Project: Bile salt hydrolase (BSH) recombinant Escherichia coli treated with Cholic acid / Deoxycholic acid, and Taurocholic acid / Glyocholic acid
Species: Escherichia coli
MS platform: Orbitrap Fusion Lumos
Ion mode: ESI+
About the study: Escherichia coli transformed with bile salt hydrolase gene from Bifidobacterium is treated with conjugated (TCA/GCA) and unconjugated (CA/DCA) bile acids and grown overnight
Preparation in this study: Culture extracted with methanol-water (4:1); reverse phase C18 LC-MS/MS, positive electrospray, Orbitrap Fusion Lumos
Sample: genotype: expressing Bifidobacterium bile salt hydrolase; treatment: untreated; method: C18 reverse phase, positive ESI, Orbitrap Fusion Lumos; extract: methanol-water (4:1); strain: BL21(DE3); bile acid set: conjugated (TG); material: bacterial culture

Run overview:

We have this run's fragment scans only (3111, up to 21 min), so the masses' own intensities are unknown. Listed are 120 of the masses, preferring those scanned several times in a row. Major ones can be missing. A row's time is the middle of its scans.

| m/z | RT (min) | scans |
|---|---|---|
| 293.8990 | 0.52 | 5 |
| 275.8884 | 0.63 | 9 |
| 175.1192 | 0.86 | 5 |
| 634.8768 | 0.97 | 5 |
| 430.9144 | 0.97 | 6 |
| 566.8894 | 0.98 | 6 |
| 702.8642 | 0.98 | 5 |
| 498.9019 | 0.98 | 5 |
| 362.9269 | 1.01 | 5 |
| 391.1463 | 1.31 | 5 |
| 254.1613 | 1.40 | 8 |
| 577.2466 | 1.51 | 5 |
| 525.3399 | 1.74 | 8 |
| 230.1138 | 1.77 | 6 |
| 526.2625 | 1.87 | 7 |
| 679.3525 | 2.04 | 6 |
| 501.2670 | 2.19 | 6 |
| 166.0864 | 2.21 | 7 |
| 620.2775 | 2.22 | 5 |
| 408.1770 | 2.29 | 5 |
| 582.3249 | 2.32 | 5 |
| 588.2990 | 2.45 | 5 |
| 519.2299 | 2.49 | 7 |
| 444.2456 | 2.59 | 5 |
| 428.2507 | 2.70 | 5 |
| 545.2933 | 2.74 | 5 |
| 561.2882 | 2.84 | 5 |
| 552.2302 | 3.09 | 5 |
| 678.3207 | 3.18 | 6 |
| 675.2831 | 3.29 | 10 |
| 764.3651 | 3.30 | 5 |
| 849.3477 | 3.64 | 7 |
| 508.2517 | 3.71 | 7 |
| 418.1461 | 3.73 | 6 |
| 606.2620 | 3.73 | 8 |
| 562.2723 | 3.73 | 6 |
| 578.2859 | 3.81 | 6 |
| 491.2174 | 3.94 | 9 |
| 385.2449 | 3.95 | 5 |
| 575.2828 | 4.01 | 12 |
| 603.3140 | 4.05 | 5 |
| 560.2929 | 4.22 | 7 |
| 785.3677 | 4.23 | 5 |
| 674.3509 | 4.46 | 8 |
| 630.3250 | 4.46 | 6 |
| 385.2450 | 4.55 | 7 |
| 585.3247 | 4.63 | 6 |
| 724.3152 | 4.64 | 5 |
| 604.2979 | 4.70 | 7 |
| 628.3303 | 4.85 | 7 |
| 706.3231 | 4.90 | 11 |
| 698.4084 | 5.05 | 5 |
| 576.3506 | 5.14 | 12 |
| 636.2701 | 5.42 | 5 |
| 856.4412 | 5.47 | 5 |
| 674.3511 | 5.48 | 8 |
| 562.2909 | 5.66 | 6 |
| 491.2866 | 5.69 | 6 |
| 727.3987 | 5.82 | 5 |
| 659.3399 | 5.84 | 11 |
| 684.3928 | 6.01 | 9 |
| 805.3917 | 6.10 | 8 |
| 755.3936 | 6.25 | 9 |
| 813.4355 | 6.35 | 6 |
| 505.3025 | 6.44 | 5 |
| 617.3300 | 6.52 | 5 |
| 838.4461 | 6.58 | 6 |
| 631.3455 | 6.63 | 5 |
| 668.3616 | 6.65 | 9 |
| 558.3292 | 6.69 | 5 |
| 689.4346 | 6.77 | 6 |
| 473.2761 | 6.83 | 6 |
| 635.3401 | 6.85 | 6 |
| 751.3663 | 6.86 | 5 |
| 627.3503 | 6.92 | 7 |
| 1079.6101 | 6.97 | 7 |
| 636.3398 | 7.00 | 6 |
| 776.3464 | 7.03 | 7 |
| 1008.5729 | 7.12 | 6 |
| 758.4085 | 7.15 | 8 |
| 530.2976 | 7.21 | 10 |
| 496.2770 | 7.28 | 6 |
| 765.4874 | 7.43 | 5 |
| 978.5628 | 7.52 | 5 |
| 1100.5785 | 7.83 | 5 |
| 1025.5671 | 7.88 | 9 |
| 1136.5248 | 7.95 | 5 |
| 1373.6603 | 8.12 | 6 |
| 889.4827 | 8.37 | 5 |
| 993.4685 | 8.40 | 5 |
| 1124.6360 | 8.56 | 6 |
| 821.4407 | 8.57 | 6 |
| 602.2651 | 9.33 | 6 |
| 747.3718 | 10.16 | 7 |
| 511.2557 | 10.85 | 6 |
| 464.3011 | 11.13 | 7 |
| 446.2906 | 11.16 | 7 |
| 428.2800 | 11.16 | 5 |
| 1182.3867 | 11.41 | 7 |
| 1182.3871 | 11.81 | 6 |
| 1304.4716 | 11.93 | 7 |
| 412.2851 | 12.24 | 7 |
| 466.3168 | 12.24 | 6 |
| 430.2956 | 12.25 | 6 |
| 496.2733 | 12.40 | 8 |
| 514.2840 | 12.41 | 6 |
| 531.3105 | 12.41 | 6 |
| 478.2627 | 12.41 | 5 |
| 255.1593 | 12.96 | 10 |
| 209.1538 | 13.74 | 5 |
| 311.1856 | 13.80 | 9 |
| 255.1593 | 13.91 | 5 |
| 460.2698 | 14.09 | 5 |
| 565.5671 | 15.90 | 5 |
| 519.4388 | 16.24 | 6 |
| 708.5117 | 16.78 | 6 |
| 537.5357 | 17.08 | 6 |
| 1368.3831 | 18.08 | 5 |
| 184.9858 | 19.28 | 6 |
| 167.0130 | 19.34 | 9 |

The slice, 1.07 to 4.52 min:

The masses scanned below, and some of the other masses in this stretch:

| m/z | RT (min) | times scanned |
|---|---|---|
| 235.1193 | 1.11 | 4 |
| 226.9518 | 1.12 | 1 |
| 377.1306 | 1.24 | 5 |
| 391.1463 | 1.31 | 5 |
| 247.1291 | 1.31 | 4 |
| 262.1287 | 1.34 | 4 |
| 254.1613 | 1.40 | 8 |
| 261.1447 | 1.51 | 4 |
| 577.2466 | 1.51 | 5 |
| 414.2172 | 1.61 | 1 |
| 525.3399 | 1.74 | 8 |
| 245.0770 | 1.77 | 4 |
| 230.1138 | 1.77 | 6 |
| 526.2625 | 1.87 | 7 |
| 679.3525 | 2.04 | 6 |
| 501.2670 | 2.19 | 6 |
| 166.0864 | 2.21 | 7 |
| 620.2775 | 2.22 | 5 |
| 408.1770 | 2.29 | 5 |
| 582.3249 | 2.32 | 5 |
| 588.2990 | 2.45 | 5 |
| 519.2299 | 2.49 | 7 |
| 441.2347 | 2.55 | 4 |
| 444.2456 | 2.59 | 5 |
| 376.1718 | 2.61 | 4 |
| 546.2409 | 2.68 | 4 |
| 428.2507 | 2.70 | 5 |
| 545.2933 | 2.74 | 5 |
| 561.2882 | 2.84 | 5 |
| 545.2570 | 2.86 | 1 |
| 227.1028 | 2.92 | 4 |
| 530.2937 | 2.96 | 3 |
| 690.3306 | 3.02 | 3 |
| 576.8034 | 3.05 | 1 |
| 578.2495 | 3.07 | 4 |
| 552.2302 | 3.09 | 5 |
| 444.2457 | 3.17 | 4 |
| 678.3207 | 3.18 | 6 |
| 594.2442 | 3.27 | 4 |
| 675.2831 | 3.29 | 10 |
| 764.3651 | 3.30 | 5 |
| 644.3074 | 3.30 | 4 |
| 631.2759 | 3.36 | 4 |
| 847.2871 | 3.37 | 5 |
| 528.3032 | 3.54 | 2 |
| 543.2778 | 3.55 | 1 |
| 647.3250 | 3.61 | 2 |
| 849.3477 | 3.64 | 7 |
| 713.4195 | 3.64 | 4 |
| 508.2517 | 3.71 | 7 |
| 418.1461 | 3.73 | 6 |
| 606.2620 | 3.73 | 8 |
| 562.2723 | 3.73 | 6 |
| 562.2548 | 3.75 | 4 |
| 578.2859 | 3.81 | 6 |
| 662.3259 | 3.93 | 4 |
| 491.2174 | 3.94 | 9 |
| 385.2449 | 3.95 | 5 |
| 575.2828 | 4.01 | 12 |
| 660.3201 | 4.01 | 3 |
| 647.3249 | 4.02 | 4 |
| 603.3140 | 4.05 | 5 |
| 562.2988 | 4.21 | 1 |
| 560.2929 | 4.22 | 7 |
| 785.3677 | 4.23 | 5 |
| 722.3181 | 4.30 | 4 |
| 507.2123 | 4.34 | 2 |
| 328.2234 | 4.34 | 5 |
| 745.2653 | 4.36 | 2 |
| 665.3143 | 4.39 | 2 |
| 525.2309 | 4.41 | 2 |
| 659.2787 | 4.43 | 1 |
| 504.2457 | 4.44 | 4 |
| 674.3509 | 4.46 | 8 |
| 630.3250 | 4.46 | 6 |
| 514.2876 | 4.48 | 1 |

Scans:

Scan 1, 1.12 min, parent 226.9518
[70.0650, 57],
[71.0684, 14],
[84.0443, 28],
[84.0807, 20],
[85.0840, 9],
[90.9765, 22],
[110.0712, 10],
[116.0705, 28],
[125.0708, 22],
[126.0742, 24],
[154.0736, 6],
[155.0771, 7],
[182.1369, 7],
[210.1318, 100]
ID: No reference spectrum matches. No formula scored well.

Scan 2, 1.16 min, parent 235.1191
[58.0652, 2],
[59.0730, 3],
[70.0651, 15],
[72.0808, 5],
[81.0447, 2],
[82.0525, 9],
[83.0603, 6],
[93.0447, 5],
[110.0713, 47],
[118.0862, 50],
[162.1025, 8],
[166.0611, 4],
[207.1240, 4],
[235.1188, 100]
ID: Likely Cyclo(his-pro), O=C1C(Cc2cnc[nH]2)N=C(O)C2CCCN12 (C11H14N4O2, [M+H]+). Likely class: Carboxylic acids and derivatives.
Structure candidates for C11H14N4O2 [M+H]+, most likely first:
Cyclo(his-pro), O=C1C(Cc2cnc[nH]2)N=C(O)C2CCCN12 74%
something else 26%
Peaks:
58.0652 C3H8N+
70.0651 C4H8N+ pyrrolinium (proline/pyrrolidine immonium)
72.0808 C4H10N+
81.0447 C4H5N2+
83.0603 C4H7N2+
93.0447 C5H5N2+
110.0713 C5H8N3+ histidine immonium
118.0862 C5H12NO2+
162.1025 C9H12N3+ (loss of C2H3NO2)
166.0611 C7H8N3O2+ (loss of C4H7N)
207.1240 C10H15N4O+ (loss of CO)
235.1188 C11H15N4O2+ precursor

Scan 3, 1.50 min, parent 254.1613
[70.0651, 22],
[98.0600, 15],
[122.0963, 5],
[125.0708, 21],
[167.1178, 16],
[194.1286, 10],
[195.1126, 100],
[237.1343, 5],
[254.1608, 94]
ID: Tentatively Verpacamide A, NC(N)=NCCCC1NC(=O)C2CCCN2C1=O or a related isomer (C11H19N5O2, [M+H]+). Likely class: Carboxylic acids and derivatives.
Peaks:
70.0651 C4H8N+
98.0600 C5H8NO+
122.0963 C8H12N+
125.0708 C6H9N2O+
167.1178 C9H15N2O+ (loss of C2H5N3O)
194.1286 C10H16N3O+ (loss of CH4N2O)
195.1126 C10H15N2O2+ (loss of CH5N3)
237.1343 C11H17N4O2+ (loss of NH3)
254.1608 C11H20N5O2+ precursor

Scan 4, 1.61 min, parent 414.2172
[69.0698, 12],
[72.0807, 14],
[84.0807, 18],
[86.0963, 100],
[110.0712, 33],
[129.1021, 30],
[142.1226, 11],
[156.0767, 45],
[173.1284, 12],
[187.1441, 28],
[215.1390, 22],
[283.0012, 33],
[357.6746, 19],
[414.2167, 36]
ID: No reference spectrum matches. Ranked ion formulas (unconfirmed): C18H32N5O4S+ 0.20. By mass alone: 173.1284 C8H17N2O2+, 156.0767 C6H10N3O2+, 142.1226 C8H16NO+, 129.1021 C6H13N2O+, 110.0712 C5H8N3+, 86.0963 C5H12N+, 84.0807 C5H10N+, 72.0807 C4H10N+, 69.0698 C5H9+.

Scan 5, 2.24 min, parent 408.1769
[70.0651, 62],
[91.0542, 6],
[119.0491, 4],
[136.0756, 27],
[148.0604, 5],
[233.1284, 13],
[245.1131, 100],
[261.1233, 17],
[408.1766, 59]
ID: [M+H]+ of C19H25N3O7; probably Tyr-Pro-Glu, NC(Cc1ccc(O)cc1)C(=O)N1CCCC1C(=O)NC(CCC(=O)O)C(=O)O or a near isomer. Likely class: Polypeptides.
Peaks:
70.0651 C4H8N+
91.0542 C7H7+
119.0491 C8H7O+
136.0756 C8H10NO+
233.1284 C13H17N2O2+
245.1131 C10H17N2O5+
261.1233 C14H17N2O3+
408.1766 C19H26N3O7+ precursor

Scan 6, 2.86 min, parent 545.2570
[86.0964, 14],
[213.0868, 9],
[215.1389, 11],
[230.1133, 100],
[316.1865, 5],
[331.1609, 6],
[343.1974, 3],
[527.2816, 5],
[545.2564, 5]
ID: Likely formula C22H36N6O10 ([M+H]+, ion C22H37N6O10+).
Peaks:
86.0964 C5H12N+
213.0868 C9H13N2O4+
215.1389 C10H19N2O3+
230.1133 C9H16N3O4+
316.1865 C14H26N3O5+
331.1609 C13H23N4O6+
545.2564 C22H37N6O10+ precursor

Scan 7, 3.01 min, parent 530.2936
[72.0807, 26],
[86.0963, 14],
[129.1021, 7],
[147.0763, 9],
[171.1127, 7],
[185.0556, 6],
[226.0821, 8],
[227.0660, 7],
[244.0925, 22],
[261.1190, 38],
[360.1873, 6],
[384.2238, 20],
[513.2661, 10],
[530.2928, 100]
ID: Tentatively CCC(C)C(N)C(=O)NCC(=O)NC(C(=O)NC(CC(N)=O)C(=O)NC(CCC(N)=O)C(=O)O)C(C)C or a related isomer (C22H39N7O8, [M+H]+).
Structure candidates for C22H39N7O8 [M+H]+, most likely first:
CCC(C)C(N)C(=O)NCC(=O)NC(C(=O)NC(CC(N)=O)C(=O)NC(CCC(N)=O)C(=O)O)C(C)C 11%
CC(C)CC(N)C(=O)NCC(=O)NC(C(=O)NC(CC(N)=O)C(=O)NC(CCC(N)=O)C(=O)O)C(C)C (in silico) 3%
something else 86%
Peaks:
72.0807 C4H10N+
86.0963 C5H12N+
129.1021 C6H13N2O+
147.0763 C5H11N2O3+
171.1127 C8H15N2O2+
185.0556 C7H9N2O4+
226.0821 C9H12N3O4+
227.0660 C9H11N2O5+
244.0925 C9H14N3O5+
261.1190 C9H17N4O5+
360.1873 C14H26N5O6+
384.2238 C17H30N5O5+
513.2661 C22H37N6O8+ (loss of NH3)
530.2928 C22H40N7O8+ precursor

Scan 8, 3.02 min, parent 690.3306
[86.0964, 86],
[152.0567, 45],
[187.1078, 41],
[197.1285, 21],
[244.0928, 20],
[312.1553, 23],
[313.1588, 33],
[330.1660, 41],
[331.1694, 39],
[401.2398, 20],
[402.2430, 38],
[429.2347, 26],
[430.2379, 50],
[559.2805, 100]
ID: Likely formula C28H47N7O13 ([M+H]+, ion C28H48N7O13+). A better scan would help confirm this.
Peaks:
86.0964 C5H12N+
152.0567 C5H6N5O+
187.1078 C8H15N2O3+
197.1285 C10H17N2O2+
244.0928 C9H14N3O5+
312.1553 C14H22N3O5+
313.1588 C23H21O+
330.1660 C14H24N3O6+
331.1694 C23H23O2+
401.2398 C18H33N4O6+
429.2347 C19H33N4O7+

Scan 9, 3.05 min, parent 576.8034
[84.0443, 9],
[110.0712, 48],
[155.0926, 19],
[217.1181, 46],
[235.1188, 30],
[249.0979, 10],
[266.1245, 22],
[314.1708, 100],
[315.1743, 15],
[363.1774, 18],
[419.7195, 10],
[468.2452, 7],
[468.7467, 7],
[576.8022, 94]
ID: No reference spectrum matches. No formula scored well. By mass alone: 155.0926 C6H11N4O+, 110.0712 C5H8N3+, 84.0443 C4H6NO+.

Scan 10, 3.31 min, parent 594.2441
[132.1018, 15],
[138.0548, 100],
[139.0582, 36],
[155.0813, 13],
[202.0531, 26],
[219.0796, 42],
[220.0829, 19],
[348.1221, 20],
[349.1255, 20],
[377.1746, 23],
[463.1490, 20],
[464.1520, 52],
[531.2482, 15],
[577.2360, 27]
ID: Best ion formula, uncertain: C23H40N5O11S+.
Peaks:
132.1018 C6H14NO2+
138.0548 C7H8NO2+
155.0813 C7H11N2O2+
202.0531 C8H12NO3S+
348.1221 C13H22N3O6S+
377.1746 C16H29N2O6S+
463.1490 C17H27N4O9S+

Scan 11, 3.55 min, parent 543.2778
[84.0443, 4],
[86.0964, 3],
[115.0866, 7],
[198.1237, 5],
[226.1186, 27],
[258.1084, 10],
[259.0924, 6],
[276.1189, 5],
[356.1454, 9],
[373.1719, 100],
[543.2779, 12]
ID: Likely formula C23H38N6O9 ([M+H]+, ion C23H39N6O9+).
Structure candidates for C23H38N6O9 [M+H]+, most likely first:
CCC(C)C(NC(=O)CN)C(=O)N1CCCC1C(=O)NC(CCC(N)=O)C(=O)NC(CCC(=O)O)C(=O)O (in silico) 12%
CC(C)CC(NC(=O)CN)C(=O)N1CCCC1C(=O)NC(CCC(N)=O)C(=O)NC(CCC(=O)O)C(=O)O (in silico) 9%
something else 79%
Peaks:
115.0866 C5H11N2O+
198.1237 C9H16N3O2+
226.1186 C10H16N3O3+
258.1084 C10H16N3O5+
259.0924 C10H15N2O6+
276.1189 C10H18N3O6+
356.1454 C15H22N3O7+
373.1719 C15H25N4O7+
543.2779 C23H39N6O9+ precursor

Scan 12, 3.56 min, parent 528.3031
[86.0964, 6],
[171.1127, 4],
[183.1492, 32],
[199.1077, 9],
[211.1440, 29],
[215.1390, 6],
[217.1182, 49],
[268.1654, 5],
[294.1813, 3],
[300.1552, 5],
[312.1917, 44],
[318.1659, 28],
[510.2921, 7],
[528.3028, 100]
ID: Likely formula C24H41N5O8 ([M+H]+, ion C24H42N5O8+). Likely class: Polypeptides.
Structure candidates for C24H41N5O8 [M+H]+, most likely first:
CC(C)CC(NC(=O)C1CCCN1)C(=O)NC(C(=O)N1CCCC1C(=O)NC(C(=O)O)C(C)O)C(C)O (in silico) 13%
CCC(C)C(NC(=O)C1CCCN1)C(=O)NC(C(=O)N1CCCC1C(=O)NC(C(=O)O)C(C)O)C(C)O (in silico) 5%
something else 82%
Peaks:
86.0964 C5H12N+
171.1127 C8H15N2O2+
183.1492 C10H19N2O+
199.1077 C9H15N2O3+
211.1440 C11H19N2O2+
215.1390 C10H19N2O3+
217.1182 C9H17N2O4+
268.1654 C13H22N3O3+
294.1813 C15H24N3O3+
300.1552 C13H22N3O5+
312.1917 C15H26N3O4+
318.1659 C13H24N3O6+
510.2921 C24H40N5O7+ (loss of H2O)
528.3028 C24H42N5O8+ precursor

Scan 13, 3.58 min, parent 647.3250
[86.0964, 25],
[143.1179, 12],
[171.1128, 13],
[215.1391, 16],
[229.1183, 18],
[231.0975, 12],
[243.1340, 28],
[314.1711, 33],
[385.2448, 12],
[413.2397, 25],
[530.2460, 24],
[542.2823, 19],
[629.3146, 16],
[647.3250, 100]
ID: Likely formula C27H46N6O12 ([M+H]+, ion C27H47N6O12+).
Peaks:
86.0964 C5H12N+
143.1179 C7H15N2O+
171.1128 C8H15N2O2+
215.1391 C10H19N2O3+
229.1183 C10H17N2O4+
231.0975 C9H15N2O5+
243.1340 C11H19N2O4+
314.1711 C14H24N3O5+
385.2448 C18H33N4O5+
413.2397 C19H33N4O6+
530.2460 C22H36N5O10+
542.2823 C24H40N5O9+
629.3146 C27H45N6O11+ (loss of H2O)
647.3250 C27H47N6O12+ precursor

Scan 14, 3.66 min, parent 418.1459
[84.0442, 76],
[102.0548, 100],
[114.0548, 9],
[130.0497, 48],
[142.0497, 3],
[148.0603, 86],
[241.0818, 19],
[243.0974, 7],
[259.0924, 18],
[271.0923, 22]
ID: Likely formula C16H23N3O10 ([M+H]+, ion C16H24N3O10+).
Peaks:
84.0442 C4H6NO+
102.0548 C4H8NO2+
114.0548 C5H8NO2+
130.0497 C5H8NO3+
241.0818 C10H13N2O5+
243.0974 C10H15N2O5+
259.0924 C10H15N2O6+
271.0923 C11H15N2O6+

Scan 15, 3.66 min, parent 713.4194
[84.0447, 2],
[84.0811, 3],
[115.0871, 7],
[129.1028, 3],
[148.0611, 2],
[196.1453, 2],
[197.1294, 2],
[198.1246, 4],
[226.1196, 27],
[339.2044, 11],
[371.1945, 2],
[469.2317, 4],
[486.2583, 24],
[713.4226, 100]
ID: The ion is C32H57N8O10+. Likely class: Carboxylic acids and derivatives.
Peaks:
84.0447 C4H6NO+
84.0811 C5H10N+
115.0871 C5H11N2O+
129.1028 C6H13N2O+
226.1196 C12H18O4+•
339.2044 C17H23N8+
371.1945 C17H23N8O2+
469.2317 C23H35NO9+•
713.4226 C32H57N8O10+ precursor

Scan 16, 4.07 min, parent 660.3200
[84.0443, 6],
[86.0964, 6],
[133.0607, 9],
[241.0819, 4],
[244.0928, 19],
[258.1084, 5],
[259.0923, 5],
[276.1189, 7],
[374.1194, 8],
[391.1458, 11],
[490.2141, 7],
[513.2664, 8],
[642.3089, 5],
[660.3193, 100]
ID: Likely formula C27H45N7O12 ([M+H]+, ion C27H46N7O12+).
Peaks:
84.0443 C4H6NO+
86.0964 C5H12N+
133.0607 C4H9N2O3+
241.0819 C10H13N2O5+
244.0928 C9H14N3O5+
258.1084 C10H16N3O5+
259.0923 C10H15N2O6+
276.1189 C10H18N3O6+
374.1194 C14H20N3O9+
391.1458 C14H23N4O9+
490.2141 C19H32N5O10+
642.3089 C27H44N7O11+ (loss of H2O)
660.3193 C27H46N7O12+ precursor

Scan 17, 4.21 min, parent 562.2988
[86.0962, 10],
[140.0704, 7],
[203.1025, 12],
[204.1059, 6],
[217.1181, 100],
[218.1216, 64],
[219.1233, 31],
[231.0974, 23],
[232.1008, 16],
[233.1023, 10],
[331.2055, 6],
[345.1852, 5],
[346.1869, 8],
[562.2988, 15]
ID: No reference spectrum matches. No formula scored well. By mass alone: 140.0704 C7H10NO2+, 86.0962 C5H12N+.

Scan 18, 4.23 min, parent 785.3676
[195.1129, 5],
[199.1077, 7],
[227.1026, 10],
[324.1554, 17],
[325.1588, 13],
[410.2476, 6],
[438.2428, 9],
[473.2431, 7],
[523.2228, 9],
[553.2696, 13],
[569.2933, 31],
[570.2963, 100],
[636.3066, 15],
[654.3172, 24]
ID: Best ion formula, uncertain: C33H53N8O14+.
Peaks:
195.1129 C10H15N2O2+
199.1077 C9H15N2O3+
227.1026 C10H15N2O4+
324.1554 C15H22N3O5+
325.1588 C24H21O+
569.2933 C25H41N6O9+

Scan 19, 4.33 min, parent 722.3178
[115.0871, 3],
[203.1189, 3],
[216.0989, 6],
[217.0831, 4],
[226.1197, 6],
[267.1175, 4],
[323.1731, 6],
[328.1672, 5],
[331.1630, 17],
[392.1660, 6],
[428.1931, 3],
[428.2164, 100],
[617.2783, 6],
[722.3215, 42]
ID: Best ion formula, uncertain: C32H48N7O10S+.
Structure candidates for C32H47N7O10S [M+H]+, most likely first:
CS(=O)CCC(N)C(=O)NC(Cc1ccccc1)C(=O)N1CCCC1C(=O)N1CCCC1C(=O)NC(CCC(N)=O)C(=O)NC(CO)C(=O)O (in silico) 10%
something else 90%
Peaks:
216.0989 C9H10N7+
217.0831 C9H9N6O+
722.3215 C32H48N7O10S+ precursor

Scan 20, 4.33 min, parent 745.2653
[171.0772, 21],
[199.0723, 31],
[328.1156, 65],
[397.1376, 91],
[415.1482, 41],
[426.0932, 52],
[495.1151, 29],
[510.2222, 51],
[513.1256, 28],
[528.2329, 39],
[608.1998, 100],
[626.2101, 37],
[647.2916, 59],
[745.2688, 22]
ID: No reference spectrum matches. No formula scored well.

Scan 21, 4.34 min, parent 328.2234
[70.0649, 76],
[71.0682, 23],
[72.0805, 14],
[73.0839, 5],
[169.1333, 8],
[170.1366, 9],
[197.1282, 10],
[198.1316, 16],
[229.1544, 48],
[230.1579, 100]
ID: The ion is C16H30N3O4+.
Peaks:
70.0649 C4H8N+
72.0805 C4H10N+
169.1333 C9H17N2O+
197.1282 C10H17N2O2+
229.1544 C11H21N2O3+ (loss of C5H9NO)

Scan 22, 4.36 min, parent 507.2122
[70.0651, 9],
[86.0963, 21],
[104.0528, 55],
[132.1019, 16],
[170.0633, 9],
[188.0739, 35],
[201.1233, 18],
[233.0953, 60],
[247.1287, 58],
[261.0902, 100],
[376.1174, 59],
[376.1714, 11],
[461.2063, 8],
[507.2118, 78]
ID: Likely formula C20H34N4O9S ([M+H]+, ion C20H35N4O9S+). Likely class: Polypeptides.
Structure candidates for C20H34N4O9S [M+H]+, most likely first:
CSCCC(N)C(=O)NC(CCC(=O)O)C(=O)NC(CC(=O)O)C(=O)NC(CC(C)C)C(=O)O (in silico) 7%
CCC(C)C(NC(=O)C(CC(=O)O)NC(=O)C(CCC(=O)O)NC(=O)C(N)CCSC)C(=O)O (in silico) 5%
something else 88%
Peaks:
70.0651 C4H8N+
86.0963 C5H12N+
104.0528 C4H10NS+
132.1019 C6H14NO2+
170.0633 C8H12NOS+
188.0739 C8H14NO2S+
201.1233 C9H17N2O3+
247.1287 C10H19N2O5+
376.1174 C14H22N3O7S+
376.1714 C15H26N3O8+
461.2063 C19H33N4O7S+ (loss of CH2O2)
507.2118 C20H35N4O9S+ precursor

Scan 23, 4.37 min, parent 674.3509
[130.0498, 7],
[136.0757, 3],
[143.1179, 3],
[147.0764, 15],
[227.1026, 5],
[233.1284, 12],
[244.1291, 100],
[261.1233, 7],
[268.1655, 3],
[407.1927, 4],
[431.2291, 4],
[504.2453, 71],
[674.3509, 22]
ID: Tentatively CC(N)C(=O)NC(C(=O)N1CCCC1C(=O)NC(Cc1ccc(O)cc1)C(=O)N1CCCC1C(=O)NC(CCC(N)=O)C(=O)O)C(C)C or a related isomer (C32H47N7O9, [M+H]+).
Peaks:
130.0498 C5H8NO3+
147.0764 C5H11N2O3+
227.1026 C10H15N2O4+
233.1284 C13H17N2O2+
244.1291 C10H18N3O4+
261.1233 C14H17N2O3+
504.2453 C24H34N5O7+
674.3509 C32H48N7O9+ precursor

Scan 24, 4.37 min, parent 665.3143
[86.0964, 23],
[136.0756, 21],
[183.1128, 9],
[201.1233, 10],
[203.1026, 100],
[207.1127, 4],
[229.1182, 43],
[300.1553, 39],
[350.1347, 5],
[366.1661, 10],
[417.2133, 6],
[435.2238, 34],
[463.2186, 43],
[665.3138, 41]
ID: Likely formula C30H44N6O11 ([M+H]+, ion C30H45N6O11+).
Structure candidates for C30H44N6O11 [M+H]+, most likely first:
CC(C)CC(N)C(=O)NC(CC(=O)O)C(=O)NC(C)C(=O)NC(Cc1ccc(O)cc1)C(=O)N1CCCC1C(=O)NC(CO)C(=O)O (in silico) 17%
something else 83%
Peaks:
86.0964 C5H12N+
136.0756 C8H10NO+
183.1128 C9H15N2O2+
201.1233 C9H17N2O3+
203.1026 C8H15N2O4+
207.1127 C11H15N2O2+
229.1182 C10H17N2O4+
300.1553 C13H22N3O5+
350.1347 C16H20N3O6+
366.1661 C17H24N3O6+
417.2133 C21H29N4O5+
435.2238 C21H31N4O6+
463.2186 C22H31N4O7+
665.3138 C30H45N6O11+ precursor

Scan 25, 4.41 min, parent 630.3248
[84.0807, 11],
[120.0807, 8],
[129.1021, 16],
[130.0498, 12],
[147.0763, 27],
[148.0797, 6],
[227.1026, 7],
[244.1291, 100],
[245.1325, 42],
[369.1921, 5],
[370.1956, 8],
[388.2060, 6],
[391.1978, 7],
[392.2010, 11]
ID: Likely formula C30H43N7O8 ([M+H]+, ion C30H44N7O8+). Likely class: Polypeptides.
Structure candidates for C30H43N7O8 [M+H]+, most likely first:
NCCCCC(NC(=O)C1CCC(=O)N1)C(=O)NC(Cc1ccccc1)C(=O)N1CCCC1C(=O)NC(CCC(N)=O)C(=O)O (in silico) 18%
something else 82%
Peaks:
84.0807 C5H10N+
120.0807 C8H10N+
129.1021 C6H13N2O+
130.0498 C5H8NO3+
147.0763 C5H11N2O3+
227.1026 C10H15N2O4+
244.1291 C10H18N3O4+
369.1921 C20H25N4O3+
391.1978 C19H27N4O5+

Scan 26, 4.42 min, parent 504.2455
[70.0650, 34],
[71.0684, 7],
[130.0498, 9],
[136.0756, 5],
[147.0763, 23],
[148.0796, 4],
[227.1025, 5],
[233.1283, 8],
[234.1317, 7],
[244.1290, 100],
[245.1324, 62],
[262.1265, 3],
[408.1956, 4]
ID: Likely formula C24H33N5O7 ([M+H]+, ion C24H34N5O7+).
Structure candidates for C24H33N5O7 [M+H]+, most likely first:
NC(=O)CCC(NC(=O)C1CCCN1C(=O)C(Cc1ccc(O)cc1)NC(=O)C1CCCN1)C(=O)O (in silico) 23%
something else 77%
Peaks:
70.0650 C4H8N+
130.0498 C5H8NO3+
136.0756 C8H10NO+
147.0763 C5H11N2O3+
227.1025 C10H15N2O4+
233.1283 C13H17N2O2+
244.1290 C10H18N3O4+
245.1324 C19H17+

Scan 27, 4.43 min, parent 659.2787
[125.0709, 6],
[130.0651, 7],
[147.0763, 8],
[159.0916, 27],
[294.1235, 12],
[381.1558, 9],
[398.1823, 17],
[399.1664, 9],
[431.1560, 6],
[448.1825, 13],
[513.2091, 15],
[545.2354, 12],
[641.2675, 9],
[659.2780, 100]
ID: [M+H]+ of C29H38N8O10; probably NC(=O)CCC(NC(=O)C(CC(=O)O)NC(=O)C(Cc1c[nH]c2ccccc12)NC(=O)C1CCCN1C(=O)C(N)CC(N)=O)C(=O)O or a near isomer.
Peaks:
125.0709 C6H9N2O+
130.0651 C9H8N+
147.0763 C5H11N2O3+
159.0916 C10H11N2+
294.1235 C17H16N3O2+
381.1558 C20H21N4O4+
398.1823 C20H24N5O4+
399.1664 C20H23N4O5+
431.1560 C20H23N4O7+
448.1825 C20H26N5O7+
513.2091 C24H29N6O7+
545.2354 C25H33N6O8+
641.2675 C29H37N8O9+ (loss of H2O)
659.2780 C29H39N8O10+ precursor

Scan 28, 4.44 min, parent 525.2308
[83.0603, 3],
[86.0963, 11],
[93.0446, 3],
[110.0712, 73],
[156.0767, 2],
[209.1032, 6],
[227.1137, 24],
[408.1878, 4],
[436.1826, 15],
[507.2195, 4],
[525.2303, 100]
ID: Likely formula C22H32N6O9 ([M+H]+, ion C22H33N6O9+). Likely class: Polypeptides.
Peaks:
83.0603 C4H7N2+
86.0963 C5H12N+
110.0712 C5H8N3+
209.1032 C9H13N4O2+
227.1137 C9H15N4O3+
408.1878 C18H26N5O6+
436.1826 C19H26N5O7+ (loss of C3H7NO2)
507.2195 C22H31N6O8+ (loss of H2O)
525.2303 C22H33N6O9+ precursor

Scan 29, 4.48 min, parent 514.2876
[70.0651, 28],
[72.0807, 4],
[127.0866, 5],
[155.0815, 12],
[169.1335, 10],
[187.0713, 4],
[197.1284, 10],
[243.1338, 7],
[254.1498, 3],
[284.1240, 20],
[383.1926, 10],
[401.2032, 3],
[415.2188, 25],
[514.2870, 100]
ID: Likely formula C23H39N5O8 ([M+H]+, ion C23H40N5O8+).
Structure candidates for C23H39N5O8 [M+H]+, most likely first:
CC(C)CC(NC(=O)C(CCC(=O)O)NC(=O)CNC(=O)C1CCCN1C(=O)C(N)C(C)C)C(=O)O (in silico) 9%
CCC(C)C(NC(=O)C(CCC(=O)O)NC(=O)CNC(=O)C1CCCN1C(=O)C(N)C(C)C)C(=O)O (in silico) 4%
something else 87%
Peaks:
70.0651 C4H8N+
72.0807 C4H10N+
127.0866 C6H11N2O+
155.0815 C7H11N2O2+
169.1335 C9H17N2O+
187.0713 C7H11N2O4+
197.1284 C10H17N2O2+
243.1338 C11H19N2O4+
254.1498 C12H20N3O3+
284.1240 C12H18N3O5+
383.1926 C17H27N4O6+
401.2032 C17H29N4O7+
415.2188 C18H31N4O7+ (loss of C5H9NO)
514.2870 C23H40N5O8+ precursor

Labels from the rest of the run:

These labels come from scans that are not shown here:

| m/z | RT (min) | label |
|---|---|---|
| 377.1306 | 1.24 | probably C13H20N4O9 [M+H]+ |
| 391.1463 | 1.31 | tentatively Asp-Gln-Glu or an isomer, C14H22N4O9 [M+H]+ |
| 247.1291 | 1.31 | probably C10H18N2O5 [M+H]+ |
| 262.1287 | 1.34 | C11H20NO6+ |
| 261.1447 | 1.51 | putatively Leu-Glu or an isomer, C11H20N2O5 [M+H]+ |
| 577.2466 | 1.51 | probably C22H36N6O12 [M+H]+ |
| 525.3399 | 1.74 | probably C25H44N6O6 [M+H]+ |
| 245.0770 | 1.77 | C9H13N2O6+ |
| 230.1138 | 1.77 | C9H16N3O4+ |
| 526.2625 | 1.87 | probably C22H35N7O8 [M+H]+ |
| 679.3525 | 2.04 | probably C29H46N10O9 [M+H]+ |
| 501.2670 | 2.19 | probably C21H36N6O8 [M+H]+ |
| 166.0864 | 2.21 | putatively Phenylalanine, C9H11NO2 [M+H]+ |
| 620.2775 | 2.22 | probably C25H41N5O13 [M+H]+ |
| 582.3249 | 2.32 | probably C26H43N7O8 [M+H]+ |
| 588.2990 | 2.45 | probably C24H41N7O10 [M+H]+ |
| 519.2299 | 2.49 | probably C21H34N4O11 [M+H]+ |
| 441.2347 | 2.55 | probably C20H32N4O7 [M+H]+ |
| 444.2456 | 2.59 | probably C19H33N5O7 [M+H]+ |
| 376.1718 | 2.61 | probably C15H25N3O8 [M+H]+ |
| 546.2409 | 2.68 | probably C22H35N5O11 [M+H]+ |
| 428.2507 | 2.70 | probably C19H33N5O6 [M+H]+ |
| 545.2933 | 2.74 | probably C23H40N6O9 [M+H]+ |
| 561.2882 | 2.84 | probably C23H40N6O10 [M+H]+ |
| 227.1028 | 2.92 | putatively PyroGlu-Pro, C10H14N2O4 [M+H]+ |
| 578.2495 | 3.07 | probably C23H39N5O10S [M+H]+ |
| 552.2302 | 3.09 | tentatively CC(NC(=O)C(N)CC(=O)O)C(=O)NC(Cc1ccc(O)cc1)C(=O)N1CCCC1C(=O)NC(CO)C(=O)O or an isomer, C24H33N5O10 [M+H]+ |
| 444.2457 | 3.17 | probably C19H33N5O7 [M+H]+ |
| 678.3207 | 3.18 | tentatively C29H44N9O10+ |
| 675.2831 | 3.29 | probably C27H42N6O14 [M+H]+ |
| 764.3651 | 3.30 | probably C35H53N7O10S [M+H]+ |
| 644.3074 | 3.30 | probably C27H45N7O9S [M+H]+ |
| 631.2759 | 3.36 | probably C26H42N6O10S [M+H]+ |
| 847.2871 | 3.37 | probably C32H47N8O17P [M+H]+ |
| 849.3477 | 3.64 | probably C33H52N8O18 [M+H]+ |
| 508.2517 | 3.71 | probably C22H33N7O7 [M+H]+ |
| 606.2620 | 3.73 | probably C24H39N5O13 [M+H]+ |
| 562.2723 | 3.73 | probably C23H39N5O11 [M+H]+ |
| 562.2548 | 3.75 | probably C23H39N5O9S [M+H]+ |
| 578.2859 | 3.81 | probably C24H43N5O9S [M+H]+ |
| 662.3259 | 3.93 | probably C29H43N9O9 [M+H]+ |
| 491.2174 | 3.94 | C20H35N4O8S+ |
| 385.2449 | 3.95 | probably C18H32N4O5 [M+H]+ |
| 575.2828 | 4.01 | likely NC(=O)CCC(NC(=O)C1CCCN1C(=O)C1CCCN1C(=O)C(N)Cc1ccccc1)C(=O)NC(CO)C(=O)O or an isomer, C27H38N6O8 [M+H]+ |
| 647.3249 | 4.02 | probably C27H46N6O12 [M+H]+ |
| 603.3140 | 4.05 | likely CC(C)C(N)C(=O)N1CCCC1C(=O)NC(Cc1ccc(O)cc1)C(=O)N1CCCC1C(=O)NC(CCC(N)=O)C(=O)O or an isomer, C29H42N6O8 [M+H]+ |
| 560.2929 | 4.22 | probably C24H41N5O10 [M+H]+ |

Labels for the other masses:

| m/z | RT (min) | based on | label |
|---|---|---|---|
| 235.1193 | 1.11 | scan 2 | likely Cyclo(his-pro), C11H14N4O2 [M+H]+ |
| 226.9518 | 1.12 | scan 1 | not assigned |
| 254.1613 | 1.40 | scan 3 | tentatively Verpacamide A or an isomer, C11H19N5O2 [M+H]+ |
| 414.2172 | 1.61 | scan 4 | not assigned |
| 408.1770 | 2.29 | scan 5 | likely Tyr-Pro-Glu or an isomer, C19H25N3O7 [M+H]+ |
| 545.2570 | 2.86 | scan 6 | probably C22H36N6O10 [M+H]+ |
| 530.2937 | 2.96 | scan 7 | tentatively CCC(C)C(N)C(=O)NCC(=O)NC(C(=O)NC(CC(N)=O)C(=O)NC(CCC(N)=O)C(=O)O)C(C)C or an isomer, C22H39N7O8 [M+H]+ |
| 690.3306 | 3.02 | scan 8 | probably C28H47N7O13 [M+H]+ |
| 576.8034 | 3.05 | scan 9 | not assigned |
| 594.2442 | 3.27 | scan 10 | tentatively C23H40N5O11S+ |
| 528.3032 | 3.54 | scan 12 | probably C24H41N5O8 [M+H]+ |
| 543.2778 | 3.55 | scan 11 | probably C23H38N6O9 [M+H]+ |
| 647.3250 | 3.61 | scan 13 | probably C27H46N6O12 [M+H]+ |
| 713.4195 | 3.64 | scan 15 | C32H57N8O10+ |
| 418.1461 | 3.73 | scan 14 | probably C16H23N3O10 [M+H]+ |
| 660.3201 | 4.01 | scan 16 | probably C27H45N7O12 [M+H]+ |
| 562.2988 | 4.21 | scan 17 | not assigned |
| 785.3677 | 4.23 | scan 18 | tentatively C33H53N8O14+ |
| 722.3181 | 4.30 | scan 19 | tentatively C32H48N7O10S+ |
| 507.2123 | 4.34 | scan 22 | probably C20H34N4O9S [M+H]+ |
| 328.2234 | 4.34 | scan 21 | C16H30N3O4+ |
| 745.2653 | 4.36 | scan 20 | not assigned |
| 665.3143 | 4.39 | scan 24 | probably C30H44N6O11 [M+H]+ |
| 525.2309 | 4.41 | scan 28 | probably C22H32N6O9 [M+H]+ |
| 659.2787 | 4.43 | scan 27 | likely NC(=O)CCC(NC(=O)C(CC(=O)O)NC(=O)C(Cc1c[nH]c2ccccc12)NC(=O)C1CCCN1C(=O)C(N)CC(N)=O)C(=O)O or an isomer, C29H38N8O10 [M+H]+ |
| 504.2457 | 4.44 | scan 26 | probably C24H33N5O7 [M+H]+ |
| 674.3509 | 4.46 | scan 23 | tentatively CC(N)C(=O)NC(C(=O)N1CCCC1C(=O)NC(Cc1ccc(O)cc1)C(=O)N1CCCC1C(=O)NC(CCC(N)=O)C(=O)O)C(C)C or an isomer, C32H47N7O9 [M+H]+ |
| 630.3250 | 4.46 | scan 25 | probably C30H43N7O8 [M+H]+ |
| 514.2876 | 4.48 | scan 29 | probably C23H39N5O8 [M+H]+ |